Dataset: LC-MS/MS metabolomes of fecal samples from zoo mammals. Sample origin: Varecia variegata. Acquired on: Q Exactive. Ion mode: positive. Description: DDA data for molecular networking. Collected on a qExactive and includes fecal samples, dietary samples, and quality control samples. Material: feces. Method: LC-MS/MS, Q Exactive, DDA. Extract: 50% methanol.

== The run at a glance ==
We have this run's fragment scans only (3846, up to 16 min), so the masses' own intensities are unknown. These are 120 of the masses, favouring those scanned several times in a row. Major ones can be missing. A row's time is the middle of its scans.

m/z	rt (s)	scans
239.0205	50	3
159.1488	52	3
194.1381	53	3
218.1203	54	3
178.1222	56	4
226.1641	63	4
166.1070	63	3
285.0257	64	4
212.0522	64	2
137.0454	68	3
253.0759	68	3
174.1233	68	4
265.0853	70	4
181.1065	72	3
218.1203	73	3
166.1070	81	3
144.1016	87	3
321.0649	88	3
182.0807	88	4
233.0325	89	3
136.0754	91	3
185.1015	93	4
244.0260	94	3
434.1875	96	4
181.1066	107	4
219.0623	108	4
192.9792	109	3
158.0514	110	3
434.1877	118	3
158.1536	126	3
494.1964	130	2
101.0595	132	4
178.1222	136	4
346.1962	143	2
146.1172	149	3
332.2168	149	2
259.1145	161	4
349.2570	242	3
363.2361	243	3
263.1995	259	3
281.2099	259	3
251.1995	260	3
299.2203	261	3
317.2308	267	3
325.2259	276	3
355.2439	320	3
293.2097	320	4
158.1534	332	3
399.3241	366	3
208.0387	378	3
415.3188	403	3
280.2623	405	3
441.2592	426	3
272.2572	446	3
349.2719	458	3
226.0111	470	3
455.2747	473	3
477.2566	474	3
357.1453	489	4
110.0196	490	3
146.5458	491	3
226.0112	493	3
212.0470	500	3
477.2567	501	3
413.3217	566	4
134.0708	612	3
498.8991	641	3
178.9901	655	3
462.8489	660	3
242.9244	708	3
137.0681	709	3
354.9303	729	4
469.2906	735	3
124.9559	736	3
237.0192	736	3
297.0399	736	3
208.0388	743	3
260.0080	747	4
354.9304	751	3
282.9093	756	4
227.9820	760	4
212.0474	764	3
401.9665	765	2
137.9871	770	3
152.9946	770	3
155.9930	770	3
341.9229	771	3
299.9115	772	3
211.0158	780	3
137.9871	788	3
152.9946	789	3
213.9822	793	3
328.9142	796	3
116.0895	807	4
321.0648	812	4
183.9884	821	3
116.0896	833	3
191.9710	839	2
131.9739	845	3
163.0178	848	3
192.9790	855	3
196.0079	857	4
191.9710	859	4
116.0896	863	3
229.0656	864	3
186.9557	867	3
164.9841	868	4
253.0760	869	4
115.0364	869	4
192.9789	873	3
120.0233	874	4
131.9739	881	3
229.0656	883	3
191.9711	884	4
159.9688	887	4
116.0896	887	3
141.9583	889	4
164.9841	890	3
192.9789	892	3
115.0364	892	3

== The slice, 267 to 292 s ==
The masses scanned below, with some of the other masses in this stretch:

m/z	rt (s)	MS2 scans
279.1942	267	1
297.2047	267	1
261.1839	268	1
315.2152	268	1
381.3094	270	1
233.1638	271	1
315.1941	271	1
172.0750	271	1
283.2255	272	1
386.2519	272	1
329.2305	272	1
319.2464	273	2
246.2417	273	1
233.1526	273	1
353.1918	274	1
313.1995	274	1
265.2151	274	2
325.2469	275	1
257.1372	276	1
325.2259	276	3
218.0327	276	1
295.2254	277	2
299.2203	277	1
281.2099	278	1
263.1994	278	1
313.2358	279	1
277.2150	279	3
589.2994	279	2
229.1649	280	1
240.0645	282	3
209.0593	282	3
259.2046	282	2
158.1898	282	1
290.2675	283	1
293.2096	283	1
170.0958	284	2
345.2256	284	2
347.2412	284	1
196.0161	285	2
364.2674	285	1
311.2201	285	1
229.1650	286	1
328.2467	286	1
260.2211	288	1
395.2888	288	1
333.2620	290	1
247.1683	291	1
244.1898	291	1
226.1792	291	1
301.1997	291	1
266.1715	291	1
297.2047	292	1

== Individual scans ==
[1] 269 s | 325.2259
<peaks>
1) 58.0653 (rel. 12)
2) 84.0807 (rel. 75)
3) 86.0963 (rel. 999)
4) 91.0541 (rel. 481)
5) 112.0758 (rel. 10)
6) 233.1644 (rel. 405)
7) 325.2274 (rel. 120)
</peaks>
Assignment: [M]+, C21H29N2O, CC[N+](CC)(CC(=O)Nc1c(C)cccc1C)Cc1ccccc1, Denatonium [level 2].
Peak formulas, by exact mass: 325.2274 = C21H29N2O+ precursor | 233.1644 = C14H21N2O+ (C7H8 lost) | 112.0758 = C6H10NO+ | 91.0541 = C7H7+ benzyl/tropylium | 86.0963 = C5H12N+ | 84.0807 = C5H10N+ | 58.0653 = C3H8N+

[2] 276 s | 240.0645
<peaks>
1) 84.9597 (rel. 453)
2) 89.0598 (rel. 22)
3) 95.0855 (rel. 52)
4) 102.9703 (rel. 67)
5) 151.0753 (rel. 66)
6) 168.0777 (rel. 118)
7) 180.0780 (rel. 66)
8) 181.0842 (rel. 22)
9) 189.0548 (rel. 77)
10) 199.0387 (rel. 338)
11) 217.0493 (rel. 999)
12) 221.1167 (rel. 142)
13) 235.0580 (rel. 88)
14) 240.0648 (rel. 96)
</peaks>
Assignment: Probably not a sample metabolite as such: calcium adduct ion, CaC8H14N3O3+.

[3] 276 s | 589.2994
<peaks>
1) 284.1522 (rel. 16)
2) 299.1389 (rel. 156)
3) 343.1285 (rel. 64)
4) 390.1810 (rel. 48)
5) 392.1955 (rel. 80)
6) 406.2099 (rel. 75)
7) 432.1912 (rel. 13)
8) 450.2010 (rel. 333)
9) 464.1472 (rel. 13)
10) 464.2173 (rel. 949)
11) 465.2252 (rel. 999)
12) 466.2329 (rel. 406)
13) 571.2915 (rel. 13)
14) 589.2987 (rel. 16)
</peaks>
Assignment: Likely formula C33H40N4O6 ([M+H]+, ion C33H41N4O6+).
Peak formulas, by exact mass: 589.2987 = C33H41N4O6+ precursor | 466.2329 = C26H32N3O5+ | 464.2173 = C26H30N3O5+ | 450.2010 = C25H28N3O5+ | 392.1955 = C23H26N3O3+ | 390.1810 = C23H24N3O3+ | 343.1285 = C18H19N2O5+ | 299.1389 = C17H19N2O3+
Chance of each structure for C33H40N4O6 [M+H]+: CC=C1C(=CC2=NC(=Cc3[nH]c(CC4NC(=O)C(CC)=C4C)c(C)c3CCC(=O)O)C(CCC(=O)O)=C2C)NC(=O)C1C (in silico) 13% | not listed 87%

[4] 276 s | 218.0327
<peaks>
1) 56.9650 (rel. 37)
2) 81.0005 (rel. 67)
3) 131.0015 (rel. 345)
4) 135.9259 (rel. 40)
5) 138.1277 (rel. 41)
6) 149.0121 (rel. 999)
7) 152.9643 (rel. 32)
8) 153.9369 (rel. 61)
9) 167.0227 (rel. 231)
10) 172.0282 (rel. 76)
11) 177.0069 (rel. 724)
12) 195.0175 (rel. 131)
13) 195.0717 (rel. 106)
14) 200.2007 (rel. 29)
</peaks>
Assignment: Reads as metal adduct ion.

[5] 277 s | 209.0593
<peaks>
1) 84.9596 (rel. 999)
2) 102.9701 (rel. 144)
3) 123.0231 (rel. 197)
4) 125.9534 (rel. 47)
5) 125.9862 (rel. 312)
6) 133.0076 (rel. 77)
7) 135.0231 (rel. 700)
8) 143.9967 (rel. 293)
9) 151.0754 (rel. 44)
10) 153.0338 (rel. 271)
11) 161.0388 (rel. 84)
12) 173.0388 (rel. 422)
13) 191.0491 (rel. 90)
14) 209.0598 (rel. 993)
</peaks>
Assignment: Probably not a sample metabolite as such: calcium adduct ion, CaC8H13N2O2+. This scan alone may not settle the call.

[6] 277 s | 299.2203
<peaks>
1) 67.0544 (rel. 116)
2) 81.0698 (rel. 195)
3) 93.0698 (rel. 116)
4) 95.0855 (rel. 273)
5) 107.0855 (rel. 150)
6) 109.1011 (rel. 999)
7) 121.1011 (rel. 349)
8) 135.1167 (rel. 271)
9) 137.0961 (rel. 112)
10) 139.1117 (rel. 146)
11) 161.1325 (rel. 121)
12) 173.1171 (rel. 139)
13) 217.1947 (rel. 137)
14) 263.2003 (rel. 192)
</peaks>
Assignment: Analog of 8-hydroxy-8-(3-octyloxiran-2-yl)octanoic acid (CCCCCCCCC1OC1C(O)CCCCCCC(=O)O); mass difference -16.0313, -CH4. Ion C17H31O4+, neutral C17H30O4. Treat the relationship as a lead only.
Peak formulas, by exact mass: 263.2003 = C17H27O2+ (2 H2O lost) | 217.1947 = C16H25+ | 161.1325 = C12H17+ | 139.1117 = C9H15O+ | 137.0961 = C9H13O+ | 135.1167 = C10H15+ | 121.1011 = C9H13+ | 109.1011 = C8H13+ | 107.0855 = C8H11+ | 95.0855 = C7H11+ | 93.0698 = C7H9+ | 81.0698 = C6H9+ | 67.0544 = C5H7+

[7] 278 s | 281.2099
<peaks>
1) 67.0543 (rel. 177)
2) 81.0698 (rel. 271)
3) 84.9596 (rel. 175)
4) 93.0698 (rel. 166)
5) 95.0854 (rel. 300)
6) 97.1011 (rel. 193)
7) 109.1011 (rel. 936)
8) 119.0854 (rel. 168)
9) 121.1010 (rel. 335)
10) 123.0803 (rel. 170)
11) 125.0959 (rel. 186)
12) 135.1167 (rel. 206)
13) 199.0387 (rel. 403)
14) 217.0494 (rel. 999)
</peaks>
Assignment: Composition C17H29O3+; not identified further.
Peak formulas, by exact mass: 135.1167 = C10H15+ | 125.0959 = C8H13O+ | 123.0803 = C8H11O+ | 121.1010 = C9H13+ | 119.0854 = C9H11+ | 109.1011 = C8H13+ | 97.1011 = C7H13+ | 95.0854 = C7H11+ | 93.0698 = C7H9+ | 81.0698 = C6H9+ | 67.0543 = C5H7+

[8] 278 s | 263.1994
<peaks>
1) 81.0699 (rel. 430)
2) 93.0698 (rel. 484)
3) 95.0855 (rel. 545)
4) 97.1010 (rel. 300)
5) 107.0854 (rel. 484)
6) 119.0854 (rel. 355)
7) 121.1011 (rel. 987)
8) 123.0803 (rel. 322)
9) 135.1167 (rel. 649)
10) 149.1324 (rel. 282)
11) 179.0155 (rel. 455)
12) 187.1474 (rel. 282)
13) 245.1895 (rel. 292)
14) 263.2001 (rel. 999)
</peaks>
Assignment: Composition C17H27O2+; not identified further.
Peak formulas, by exact mass: 263.2001 = C17H27O2+ precursor | 245.1895 = C17H25O+ (H2O lost) | 187.1474 = C14H19+ (C3H8O2 lost) | 149.1324 = C11H17+ | 135.1167 = C10H15+ | 123.0803 = C8H11O+ | 121.1011 = C9H13+ | 119.0854 = C9H11+ | 107.0854 = C8H11+ | 97.1010 = C7H13+ | 95.0855 = C7H11+ | 93.0698 = C7H9+ | 81.0699 = C6H9+

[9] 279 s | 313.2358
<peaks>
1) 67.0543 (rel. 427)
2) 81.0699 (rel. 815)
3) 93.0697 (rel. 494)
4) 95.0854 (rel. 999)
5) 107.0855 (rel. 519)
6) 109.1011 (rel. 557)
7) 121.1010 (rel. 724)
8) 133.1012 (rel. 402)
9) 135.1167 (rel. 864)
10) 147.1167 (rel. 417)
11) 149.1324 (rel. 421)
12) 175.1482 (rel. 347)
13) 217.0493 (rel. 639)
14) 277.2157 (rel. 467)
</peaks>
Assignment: Composition C18H33O4+; not identified further.
Peak formulas, by exact mass: 277.2157 = C18H29O2+ (2 H2O lost) | 149.1324 = C11H17+ | 147.1167 = C11H15+ | 135.1167 = C10H15+ | 133.1012 = C10H13+ | 121.1010 = C9H13+ | 109.1011 = C8H13+ | 107.0855 = C8H11+ | 95.0854 = C7H11+ | 93.0697 = C7H9+ | 81.0699 = C6H9+ | 67.0543 = C5H7+

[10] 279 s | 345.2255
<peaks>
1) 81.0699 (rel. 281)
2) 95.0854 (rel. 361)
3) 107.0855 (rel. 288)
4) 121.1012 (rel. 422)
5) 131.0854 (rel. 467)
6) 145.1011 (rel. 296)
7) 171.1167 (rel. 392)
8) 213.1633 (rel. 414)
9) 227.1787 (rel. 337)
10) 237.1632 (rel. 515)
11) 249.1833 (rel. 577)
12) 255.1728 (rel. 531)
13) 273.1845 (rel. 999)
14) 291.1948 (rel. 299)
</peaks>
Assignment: Tentative composition C18H33O6+.
Peak formulas, by exact mass: 291.1948 = C18H27O3+ (3 H2O lost) | 273.1845 = C18H25O2+ | 227.1787 = C17H23+ | 213.1633 = C16H21+ | 171.1167 = C13H15+ | 145.1011 = C11H13+ | 131.0854 = C10H11+ | 121.1012 = C9H13+ | 107.0855 = C8H11+ | 95.0854 = C7H11+ | 81.0699 = C6H9+
Chance of each structure for C18H32O6 [M+H]+: delta14-10-PhytoF, CCC(O)C=CC1OC(C(O)CCCCCCCC(=O)O)CC1O 15% | FA 18:2+4O, CCC(O)C1CC(O)C(C=CC(O)CCCCCCCC(=O)O)O1 5% | not listed 80%

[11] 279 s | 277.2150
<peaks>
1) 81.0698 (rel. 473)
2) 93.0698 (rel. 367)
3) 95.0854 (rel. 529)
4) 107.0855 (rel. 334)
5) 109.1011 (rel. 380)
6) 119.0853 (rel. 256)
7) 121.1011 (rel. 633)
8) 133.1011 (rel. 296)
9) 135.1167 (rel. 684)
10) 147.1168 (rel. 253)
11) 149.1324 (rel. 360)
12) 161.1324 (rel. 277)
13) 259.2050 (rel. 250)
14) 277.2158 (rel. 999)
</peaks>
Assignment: Composition C18H29O2+; not identified further.
Peak formulas, by exact mass: 277.2158 = C18H29O2+ precursor | 259.2050 = C18H27O+ (H2O lost) | 161.1324 = C12H17+ | 149.1324 = C11H17+ | 147.1168 = C11H15+ | 135.1167 = C10H15+ | 133.1011 = C10H13+ | 121.1011 = C9H13+ | 119.0853 = C9H11+ | 109.1011 = C8H13+ | 107.0855 = C8H11+ | 95.0854 = C7H11+ | 93.0698 = C7H9+ | 81.0698 = C6H9+

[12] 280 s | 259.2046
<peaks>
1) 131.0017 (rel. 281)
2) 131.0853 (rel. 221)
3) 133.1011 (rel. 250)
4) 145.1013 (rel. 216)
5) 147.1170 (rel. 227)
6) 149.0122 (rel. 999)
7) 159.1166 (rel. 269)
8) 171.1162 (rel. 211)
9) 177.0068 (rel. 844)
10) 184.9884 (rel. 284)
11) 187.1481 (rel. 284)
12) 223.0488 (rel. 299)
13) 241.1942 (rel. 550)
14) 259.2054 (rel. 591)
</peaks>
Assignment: Composition C18H27O+; not identified further.
Peak formulas, by exact mass: 259.2054 = C18H27O+ precursor | 241.1942 = C18H25+ (H2O lost) | 187.1481 = C14H19+ (C4H8O lost) | 171.1162 = C13H15+ (C5H12O lost) | 159.1166 = C12H15+ | 147.1170 = C11H15+ | 145.1013 = C11H13+ | 133.1011 = C10H13+ | 131.0853 = C10H11+

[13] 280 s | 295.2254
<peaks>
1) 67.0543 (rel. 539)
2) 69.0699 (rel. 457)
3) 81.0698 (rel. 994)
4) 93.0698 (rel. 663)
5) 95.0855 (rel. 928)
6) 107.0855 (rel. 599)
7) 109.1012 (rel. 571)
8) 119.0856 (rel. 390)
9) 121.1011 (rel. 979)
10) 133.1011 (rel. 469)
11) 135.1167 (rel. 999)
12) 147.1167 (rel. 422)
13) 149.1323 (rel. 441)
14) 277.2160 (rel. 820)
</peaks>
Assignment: Composition C18H31O3+; not identified further.
Peak formulas, by exact mass: 277.2160 = C18H29O2+ (H2O lost) | 149.1323 = C11H17+ | 147.1167 = C11H15+ | 135.1167 = C10H15+ | 133.1011 = C10H13+ | 121.1011 = C9H13+ | 119.0856 = C9H11+ | 109.1012 = C8H13+ | 107.0855 = C8H11+ | 95.0855 = C7H11+ | 93.0698 = C7H9+ | 81.0698 = C6H9+ | 69.0699 = C5H9+ | 67.0543 = C5H7+

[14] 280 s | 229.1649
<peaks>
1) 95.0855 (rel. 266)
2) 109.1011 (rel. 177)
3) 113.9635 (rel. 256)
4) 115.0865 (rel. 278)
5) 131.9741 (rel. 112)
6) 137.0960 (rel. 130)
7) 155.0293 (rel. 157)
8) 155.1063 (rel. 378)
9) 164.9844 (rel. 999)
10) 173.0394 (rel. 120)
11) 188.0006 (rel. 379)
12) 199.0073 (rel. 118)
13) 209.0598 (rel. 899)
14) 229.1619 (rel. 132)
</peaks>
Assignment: Composition C10H21N4O2+; not identified further. This scan alone may not settle the call. Some main peaks are unassigned, so the spectrum may be mixed.

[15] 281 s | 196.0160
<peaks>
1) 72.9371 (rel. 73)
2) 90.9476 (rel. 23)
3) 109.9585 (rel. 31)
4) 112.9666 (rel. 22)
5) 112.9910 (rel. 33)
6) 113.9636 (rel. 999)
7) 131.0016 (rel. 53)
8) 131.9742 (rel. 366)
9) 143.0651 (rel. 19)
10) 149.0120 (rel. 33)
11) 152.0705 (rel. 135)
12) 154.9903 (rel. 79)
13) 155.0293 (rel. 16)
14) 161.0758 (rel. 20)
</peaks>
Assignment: Probably not a sample metabolite as such: iron adduct ion, FeC6H10N3O+.

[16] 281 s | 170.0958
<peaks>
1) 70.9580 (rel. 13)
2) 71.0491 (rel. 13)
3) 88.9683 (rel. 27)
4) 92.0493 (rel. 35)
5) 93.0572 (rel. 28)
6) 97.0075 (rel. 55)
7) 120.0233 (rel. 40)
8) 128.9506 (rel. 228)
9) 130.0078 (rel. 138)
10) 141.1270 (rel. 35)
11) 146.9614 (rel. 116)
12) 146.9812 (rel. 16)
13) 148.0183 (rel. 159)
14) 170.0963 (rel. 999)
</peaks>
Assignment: Tentative composition C12H12N+.

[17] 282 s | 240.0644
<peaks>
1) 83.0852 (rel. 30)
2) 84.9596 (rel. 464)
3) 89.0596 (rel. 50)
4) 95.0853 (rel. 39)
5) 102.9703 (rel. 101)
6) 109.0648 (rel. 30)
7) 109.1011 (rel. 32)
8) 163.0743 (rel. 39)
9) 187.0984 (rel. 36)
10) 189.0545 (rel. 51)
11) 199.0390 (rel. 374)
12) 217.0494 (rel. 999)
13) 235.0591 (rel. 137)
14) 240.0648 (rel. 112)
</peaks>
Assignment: Probably not a sample metabolite as such: calcium adduct ion, CaC8H14N3O3+.

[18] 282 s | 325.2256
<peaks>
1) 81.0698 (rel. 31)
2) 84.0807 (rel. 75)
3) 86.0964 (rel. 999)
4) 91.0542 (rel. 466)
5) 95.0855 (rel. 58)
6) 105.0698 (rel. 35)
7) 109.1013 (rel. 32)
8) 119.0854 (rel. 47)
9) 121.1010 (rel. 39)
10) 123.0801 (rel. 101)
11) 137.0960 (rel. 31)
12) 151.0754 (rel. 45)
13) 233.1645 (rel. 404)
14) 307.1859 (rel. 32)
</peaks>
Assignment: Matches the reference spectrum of Denatonium. Formula C21H29N2O, ion [M]+, structure CC[N+](CC)(CC(=O)Nc1c(C)cccc1C)Cc1ccccc1. Isomers are not excluded.
Peak formulas, by exact mass: 233.1645 = C14H21N2O+ (C7H8 lost) | 91.0542 = C7H7+ benzyl/tropylium | 86.0964 = C5H12N+ | 84.0807 = C5H10N+

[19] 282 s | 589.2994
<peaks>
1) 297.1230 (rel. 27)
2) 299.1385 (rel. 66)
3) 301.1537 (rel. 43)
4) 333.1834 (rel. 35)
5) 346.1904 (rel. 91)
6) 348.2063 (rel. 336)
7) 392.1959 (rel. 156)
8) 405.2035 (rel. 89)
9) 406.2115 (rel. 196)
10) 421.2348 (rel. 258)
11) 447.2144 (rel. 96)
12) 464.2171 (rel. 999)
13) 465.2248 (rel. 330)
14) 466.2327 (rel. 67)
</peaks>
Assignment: Likely formula C33H40N4O6 ([M+H]+, ion C33H41N4O6+).
Peak formulas, by exact mass: 466.2327 = C26H32N3O5+ | 465.2248 = C26H31N3O5+• | 464.2171 = C26H30N3O5+ | 421.2348 = C25H31N3O3+• | 406.2115 = C24H28N3O3+ | 392.1959 = C23H26N3O3+ | 348.2063 = C22H26N3O+ | 346.1904 = C22H24N3O+ | 301.1537 = C17H21N2O3+ | 299.1385 = C17H19N2O3+
Chance of each structure for C33H40N4O6 [M+H]+: CC=C1C(=CC2=NC(=Cc3[nH]c(CC4NC(=O)C(CC)=C4C)c(C)c3CCC(=O)O)C(CCC(=O)O)=C2C)NC(=O)C1C (in silico) 13% | not listed 87%

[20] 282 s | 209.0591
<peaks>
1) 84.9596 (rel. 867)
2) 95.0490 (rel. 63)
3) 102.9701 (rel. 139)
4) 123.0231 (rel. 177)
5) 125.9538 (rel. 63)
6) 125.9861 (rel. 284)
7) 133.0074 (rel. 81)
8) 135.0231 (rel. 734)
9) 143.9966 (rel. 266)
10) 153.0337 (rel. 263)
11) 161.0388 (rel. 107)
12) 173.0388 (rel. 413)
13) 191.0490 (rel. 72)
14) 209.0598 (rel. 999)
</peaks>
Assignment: Probably not a sample metabolite as such: calcium adduct ion, CaC8H13N2O2+. This scan alone may not settle the call.

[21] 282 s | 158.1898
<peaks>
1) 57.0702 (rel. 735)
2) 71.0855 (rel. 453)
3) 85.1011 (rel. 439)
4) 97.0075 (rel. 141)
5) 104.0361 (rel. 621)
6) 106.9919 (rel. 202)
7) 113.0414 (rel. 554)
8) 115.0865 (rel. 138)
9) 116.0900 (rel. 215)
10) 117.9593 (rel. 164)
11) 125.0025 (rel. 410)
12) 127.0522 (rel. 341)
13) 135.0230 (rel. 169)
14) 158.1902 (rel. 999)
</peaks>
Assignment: Composition C10H24N+; not identified further.

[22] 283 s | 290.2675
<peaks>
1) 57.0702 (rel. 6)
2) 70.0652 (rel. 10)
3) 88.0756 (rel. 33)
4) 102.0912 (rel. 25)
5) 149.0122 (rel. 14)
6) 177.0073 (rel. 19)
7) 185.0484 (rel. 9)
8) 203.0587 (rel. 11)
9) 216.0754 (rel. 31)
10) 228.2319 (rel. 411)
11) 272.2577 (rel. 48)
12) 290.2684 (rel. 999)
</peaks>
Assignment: Likely 2-[decyl-[2-(2-hydroxyethoxy)ethyl]amino]ethanol, CCCCCCCCCCN(CCO)CCOCCO or a close isomer (C16H35NO3, [M+H]+).
Peak formulas, by exact mass: 290.2684 = C16H36NO3+ precursor | 272.2577 = C16H34NO2+ (H2O lost) | 228.2319 = C14H30NO+ (C2H6O2 lost) | 102.0912 = C5H12NO+ | 88.0756 = C4H10NO+

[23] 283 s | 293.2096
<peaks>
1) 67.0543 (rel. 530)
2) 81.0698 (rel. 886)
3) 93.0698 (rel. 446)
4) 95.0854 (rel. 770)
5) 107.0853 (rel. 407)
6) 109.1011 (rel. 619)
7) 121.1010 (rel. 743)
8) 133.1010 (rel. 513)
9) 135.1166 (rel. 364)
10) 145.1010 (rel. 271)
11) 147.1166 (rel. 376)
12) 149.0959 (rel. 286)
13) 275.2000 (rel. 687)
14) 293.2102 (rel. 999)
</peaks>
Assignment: Composition C18H29O3+; not identified further.
Peak formulas, by exact mass: 293.2102 = C18H29O3+ precursor | 275.2000 = C18H27O2+ (H2O lost) | 149.0959 = C10H13O+ | 147.1166 = C11H15+ | 145.1010 = C11H13+ | 135.1166 = C10H15+ | 133.1010 = C10H13+ | 121.1010 = C9H13+ | 109.1011 = C8H13+ | 107.0853 = C8H11+ | 95.0854 = C7H11+ | 93.0698 = C7H9+ | 81.0698 = C6H9+ | 67.0543 = C5H7+

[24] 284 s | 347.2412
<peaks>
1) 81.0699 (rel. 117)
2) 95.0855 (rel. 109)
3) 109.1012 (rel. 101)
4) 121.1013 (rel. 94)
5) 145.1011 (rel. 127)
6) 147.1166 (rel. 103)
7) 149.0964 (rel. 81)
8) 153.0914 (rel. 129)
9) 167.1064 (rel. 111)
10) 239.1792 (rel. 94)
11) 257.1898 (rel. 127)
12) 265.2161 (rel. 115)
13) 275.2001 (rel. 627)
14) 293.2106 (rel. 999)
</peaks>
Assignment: Likely formula C18H34O6 ([M+H]+, ion C18H35O6+). Class: Fatty Acyls.
Peak formulas, by exact mass: 293.2106 = C18H29O3+ (3 H2O lost) | 275.2001 = C18H27O2+ | 265.2161 = C17H29O2+ | 257.1898 = C18H25O+ | 167.1064 = C10H15O2+ | 153.0914 = C9H13O2+ | 149.0964 = C10H13O+ | 147.1166 = C11H15+ | 145.1011 = C11H13+ | 121.1013 = C9H13+ | 109.1012 = C8H13+ | 95.0855 = C7H11+ | 81.0699 = C6H9+

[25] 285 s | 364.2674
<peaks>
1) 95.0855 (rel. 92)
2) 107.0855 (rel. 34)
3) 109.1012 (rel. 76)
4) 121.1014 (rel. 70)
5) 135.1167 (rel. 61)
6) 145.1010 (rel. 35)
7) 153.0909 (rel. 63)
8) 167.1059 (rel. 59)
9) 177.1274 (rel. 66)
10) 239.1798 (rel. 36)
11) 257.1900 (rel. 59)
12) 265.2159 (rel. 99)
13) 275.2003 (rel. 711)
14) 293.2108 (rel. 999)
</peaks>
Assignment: Elutes with scan 24, and the two masses fit one molecule, C18H34O6, as [M+H]+ there and [M+NH4]+ here. The ion is then C18H38NO6+.
Peak formulas, by exact mass: 293.2108 = C18H29O3+ | 275.2003 = C18H27O2+ | 265.2159 = C17H29O2+ | 177.1274 = C12H17O+ | 167.1059 = C10H15O2+ | 153.0909 = C9H13O2+ | 135.1167 = C10H15+ | 121.1014 = C9H13+ | 109.1012 = C8H13+ | 95.0855 = C7H11+

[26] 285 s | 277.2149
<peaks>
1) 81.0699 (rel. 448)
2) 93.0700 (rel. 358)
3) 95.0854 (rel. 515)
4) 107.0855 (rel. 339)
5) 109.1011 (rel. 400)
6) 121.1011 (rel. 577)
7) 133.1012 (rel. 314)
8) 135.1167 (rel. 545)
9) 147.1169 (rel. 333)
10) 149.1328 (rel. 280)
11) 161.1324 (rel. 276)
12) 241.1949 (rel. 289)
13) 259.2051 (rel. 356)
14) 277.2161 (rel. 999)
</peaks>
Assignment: Composition C18H29O2+; not identified further.
Peak formulas, by exact mass: 277.2161 = C18H29O2+ precursor | 259.2051 = C18H27O+ (H2O lost) | 241.1949 = C18H25+ (2 H2O lost) | 161.1324 = C12H17+ | 149.1328 = C11H17+ | 147.1169 = C11H15+ | 135.1167 = C10H15+ | 133.1012 = C10H13+ | 121.1011 = C9H13+ | 109.1011 = C8H13+ | 107.0855 = C8H11+ | 95.0854 = C7H11+ | 93.0700 = C7H9+ | 81.0699 = C6H9+

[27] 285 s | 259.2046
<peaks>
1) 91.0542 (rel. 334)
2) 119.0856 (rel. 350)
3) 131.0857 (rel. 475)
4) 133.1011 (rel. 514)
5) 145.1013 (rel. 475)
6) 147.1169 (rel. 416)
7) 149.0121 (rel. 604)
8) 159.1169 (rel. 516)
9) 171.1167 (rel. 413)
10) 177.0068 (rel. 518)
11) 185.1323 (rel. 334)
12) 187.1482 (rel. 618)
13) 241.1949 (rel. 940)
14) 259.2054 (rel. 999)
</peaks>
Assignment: Composition C18H27O+; not identified further.
Peak formulas, by exact mass: 259.2054 = C18H27O+ precursor | 241.1949 = C18H25+ (H2O lost) | 187.1482 = C14H19+ (C4H8O lost) | 185.1323 = C14H17+ (C4H10O lost) | 171.1167 = C13H15+ (C5H12O lost) | 159.1169 = C12H15+ | 147.1169 = C11H15+ | 145.1013 = C11H13+ | 133.1011 = C10H13+ | 131.0857 = C10H11+ | 119.0856 = C9H11+ | 91.0542 = C7H7+

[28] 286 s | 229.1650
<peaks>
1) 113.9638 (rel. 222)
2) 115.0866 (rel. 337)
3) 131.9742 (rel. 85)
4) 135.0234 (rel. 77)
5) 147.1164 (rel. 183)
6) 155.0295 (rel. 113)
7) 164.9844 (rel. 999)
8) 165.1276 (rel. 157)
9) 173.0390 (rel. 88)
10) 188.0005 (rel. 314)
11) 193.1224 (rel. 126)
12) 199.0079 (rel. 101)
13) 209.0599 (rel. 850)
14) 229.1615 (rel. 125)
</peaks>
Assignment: Composition C10H21N4O2+; not identified further. This scan alone may not settle the call. Some main peaks are unassigned, so the spectrum may be mixed.

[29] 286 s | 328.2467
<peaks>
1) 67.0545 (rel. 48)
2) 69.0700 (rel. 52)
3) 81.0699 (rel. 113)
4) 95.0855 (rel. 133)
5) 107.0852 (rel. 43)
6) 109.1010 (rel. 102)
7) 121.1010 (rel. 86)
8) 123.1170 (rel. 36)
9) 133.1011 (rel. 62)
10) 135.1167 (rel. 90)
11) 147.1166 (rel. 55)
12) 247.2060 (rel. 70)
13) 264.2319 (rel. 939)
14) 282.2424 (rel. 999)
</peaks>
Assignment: Composition C18H34NO4+; not identified further.
Peak formulas, by exact mass: 282.2424 = C17H32NO2+ (CH2O2 lost) | 264.2319 = C17H30NO+ (CH2O2 + H2O lost) | 247.2060 = C17H27O+ | 147.1166 = C11H15+ | 135.1167 = C10H15+ | 133.1011 = C10H13+ | 121.1010 = C9H13+ | 109.1010 = C8H13+ | 107.0852 = C8H11+ | 95.0855 = C7H11+ | 81.0699 = C6H9+ | 69.0700 = C5H9+ | 67.0545 = C5H7+
Chance of each structure for C18H33NO4 [M+H]+: NC(CCCCCCC=CCCCCCCCC(=O)O)C(=O)O (in silico) 14% | not listed 86%

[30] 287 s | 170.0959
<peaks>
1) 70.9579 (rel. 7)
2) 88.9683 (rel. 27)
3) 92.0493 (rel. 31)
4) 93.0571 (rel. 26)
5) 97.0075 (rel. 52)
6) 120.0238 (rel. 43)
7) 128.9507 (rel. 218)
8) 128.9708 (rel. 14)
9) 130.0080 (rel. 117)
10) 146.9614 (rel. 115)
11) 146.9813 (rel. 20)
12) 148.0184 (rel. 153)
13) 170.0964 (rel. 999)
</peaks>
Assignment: Tentative composition C12H12N+.

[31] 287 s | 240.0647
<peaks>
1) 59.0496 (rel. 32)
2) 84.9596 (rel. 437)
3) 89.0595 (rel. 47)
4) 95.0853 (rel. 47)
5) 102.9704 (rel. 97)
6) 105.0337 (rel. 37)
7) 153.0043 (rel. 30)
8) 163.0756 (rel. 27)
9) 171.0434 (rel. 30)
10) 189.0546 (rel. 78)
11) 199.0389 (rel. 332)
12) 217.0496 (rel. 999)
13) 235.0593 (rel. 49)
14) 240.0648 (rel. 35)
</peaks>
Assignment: Probably not a sample metabolite as such: calcium adduct ion, CaC8H14N3O3+.

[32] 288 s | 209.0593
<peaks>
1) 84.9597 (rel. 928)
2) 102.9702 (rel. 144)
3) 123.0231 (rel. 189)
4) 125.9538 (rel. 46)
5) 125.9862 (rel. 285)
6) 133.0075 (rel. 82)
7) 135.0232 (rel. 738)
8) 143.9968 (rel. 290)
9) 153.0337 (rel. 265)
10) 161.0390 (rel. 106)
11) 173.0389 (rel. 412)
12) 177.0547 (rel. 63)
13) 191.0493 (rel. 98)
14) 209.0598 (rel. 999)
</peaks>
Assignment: Probably not a sample metabolite as such: calcium adduct ion, CaC8H13N2O2+. This scan alone may not settle the call.

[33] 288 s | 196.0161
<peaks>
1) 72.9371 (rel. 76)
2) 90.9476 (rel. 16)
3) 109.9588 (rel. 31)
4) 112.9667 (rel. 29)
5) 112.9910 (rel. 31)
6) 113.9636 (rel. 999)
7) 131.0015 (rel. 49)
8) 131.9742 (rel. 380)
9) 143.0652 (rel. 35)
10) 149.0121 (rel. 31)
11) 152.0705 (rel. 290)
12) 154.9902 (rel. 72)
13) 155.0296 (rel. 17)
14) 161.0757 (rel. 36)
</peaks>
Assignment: Probably not a sample metabolite as such: iron adduct ion, FeC6H10N3O+.

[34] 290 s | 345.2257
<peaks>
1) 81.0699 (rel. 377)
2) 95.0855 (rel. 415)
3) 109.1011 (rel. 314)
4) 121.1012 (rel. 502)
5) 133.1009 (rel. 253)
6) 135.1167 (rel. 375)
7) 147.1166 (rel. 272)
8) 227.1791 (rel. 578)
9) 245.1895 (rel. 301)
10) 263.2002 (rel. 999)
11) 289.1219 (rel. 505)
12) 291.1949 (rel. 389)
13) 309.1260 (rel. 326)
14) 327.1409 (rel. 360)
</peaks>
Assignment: Tentative composition C18H33O6+.
Peak formulas, by exact mass: 291.1949 = C18H27O3+ (3 H2O lost) | 263.2002 = C17H27O2+ | 245.1895 = C17H25O+ | 227.1791 = C17H23+ | 147.1166 = C11H15+ | 135.1167 = C10H15+ | 133.1009 = C10H13+ | 121.1012 = C9H13+ | 109.1011 = C8H13+ | 95.0855 = C7H11+ | 81.0699 = C6H9+

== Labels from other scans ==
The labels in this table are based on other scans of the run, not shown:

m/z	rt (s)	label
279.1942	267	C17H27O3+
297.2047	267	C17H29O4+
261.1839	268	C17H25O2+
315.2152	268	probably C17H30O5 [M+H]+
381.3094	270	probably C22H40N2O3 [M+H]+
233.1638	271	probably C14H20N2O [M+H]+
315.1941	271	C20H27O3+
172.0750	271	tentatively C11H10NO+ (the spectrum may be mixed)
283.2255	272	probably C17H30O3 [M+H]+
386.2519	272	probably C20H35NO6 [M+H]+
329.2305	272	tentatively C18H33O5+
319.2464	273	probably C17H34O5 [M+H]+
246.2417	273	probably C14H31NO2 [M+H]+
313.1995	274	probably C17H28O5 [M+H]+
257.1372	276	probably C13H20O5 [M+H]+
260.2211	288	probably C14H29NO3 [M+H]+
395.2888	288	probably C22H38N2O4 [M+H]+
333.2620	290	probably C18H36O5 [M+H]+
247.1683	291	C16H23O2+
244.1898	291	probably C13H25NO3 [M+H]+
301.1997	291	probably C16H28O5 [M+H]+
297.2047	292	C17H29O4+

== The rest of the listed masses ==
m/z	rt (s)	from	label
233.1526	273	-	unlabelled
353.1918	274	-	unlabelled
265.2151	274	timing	probably [M+H-H2O]+ of the molecule that gives 283.2255 (C17H30O3)
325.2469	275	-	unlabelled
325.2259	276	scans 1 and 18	putatively Denatonium, C21H29N2O [M]+, usually a lab contaminant
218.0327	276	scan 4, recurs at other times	probably a metal adduct ion (perhaps background, or a peak's tail)
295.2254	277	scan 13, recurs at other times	C18H31O3+ (perhaps background, or a peak's tail)
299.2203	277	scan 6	C17H31O4+
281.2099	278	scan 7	C17H29O3+
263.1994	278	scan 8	C17H27O2+
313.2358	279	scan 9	C18H33O4+
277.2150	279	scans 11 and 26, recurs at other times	C18H29O2+ (perhaps background, or a peak's tail)
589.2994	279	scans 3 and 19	probably C33H40N4O6 [M+H]+
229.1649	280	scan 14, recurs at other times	probably C10H21N4O2+ (the spectrum may be mixed) (perhaps background, or a peak's tail)
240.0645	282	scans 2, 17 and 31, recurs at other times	probably a calcium adduct ion (perhaps background, or a peak's tail)
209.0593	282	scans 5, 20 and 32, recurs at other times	probably a calcium adduct ion (perhaps background, or a peak's tail)
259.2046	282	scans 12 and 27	C18H27O+
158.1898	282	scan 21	probably C10H24N+
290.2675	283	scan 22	likely 2-[decyl-[2-(2-hydroxyethoxy)ethyl]amino]ethanol or an isomer, C16H35NO3 [M+H]+, usually a lab contaminant
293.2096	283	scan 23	C18H29O3+
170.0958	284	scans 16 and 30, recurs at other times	tentatively C12H12N+ (perhaps background, or a peak's tail)
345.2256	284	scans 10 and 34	tentatively C18H33O6+
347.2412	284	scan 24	probably C18H34O6 [M+H]+
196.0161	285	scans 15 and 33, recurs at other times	probably an iron adduct ion (perhaps background, or a peak's tail)
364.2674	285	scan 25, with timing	probably [M+NH4]+ of the molecule that gives 347.2412 (C18H34O6)
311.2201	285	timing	probably [M+H-2H2O]+ of the molecule that gives 347.2412 (C18H34O6)
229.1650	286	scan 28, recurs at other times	probably C10H21N4O2+ (the spectrum may be mixed) (perhaps background, or a peak's tail)
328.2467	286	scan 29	C18H34NO4+
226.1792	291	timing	probably [M+H-H2O]+ of the molecule that gives 244.1898 (C13H25NO3)
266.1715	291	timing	probably [M+Na]+ of the molecule that gives 244.1898 (C13H25NO3)

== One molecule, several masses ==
- At 272 s, 2 masses probably come from one molecule, C17H30O3: 283.2255 [M+H]+ and 265.2151 [M+H-H2O]+.
- At 284 s, 3 masses probably come from one molecule, C18H34O6: 347.2412 [M+H]+, 364.2674 [M+NH4]+ and 311.2201 [M+H-2H2O]+.
- At 291 s, 3 masses probably come from one molecule, C13H25NO3: 244.1898 [M+H]+, 266.1715 [M+Na]+ and 226.1792 [M+H-H2O]+.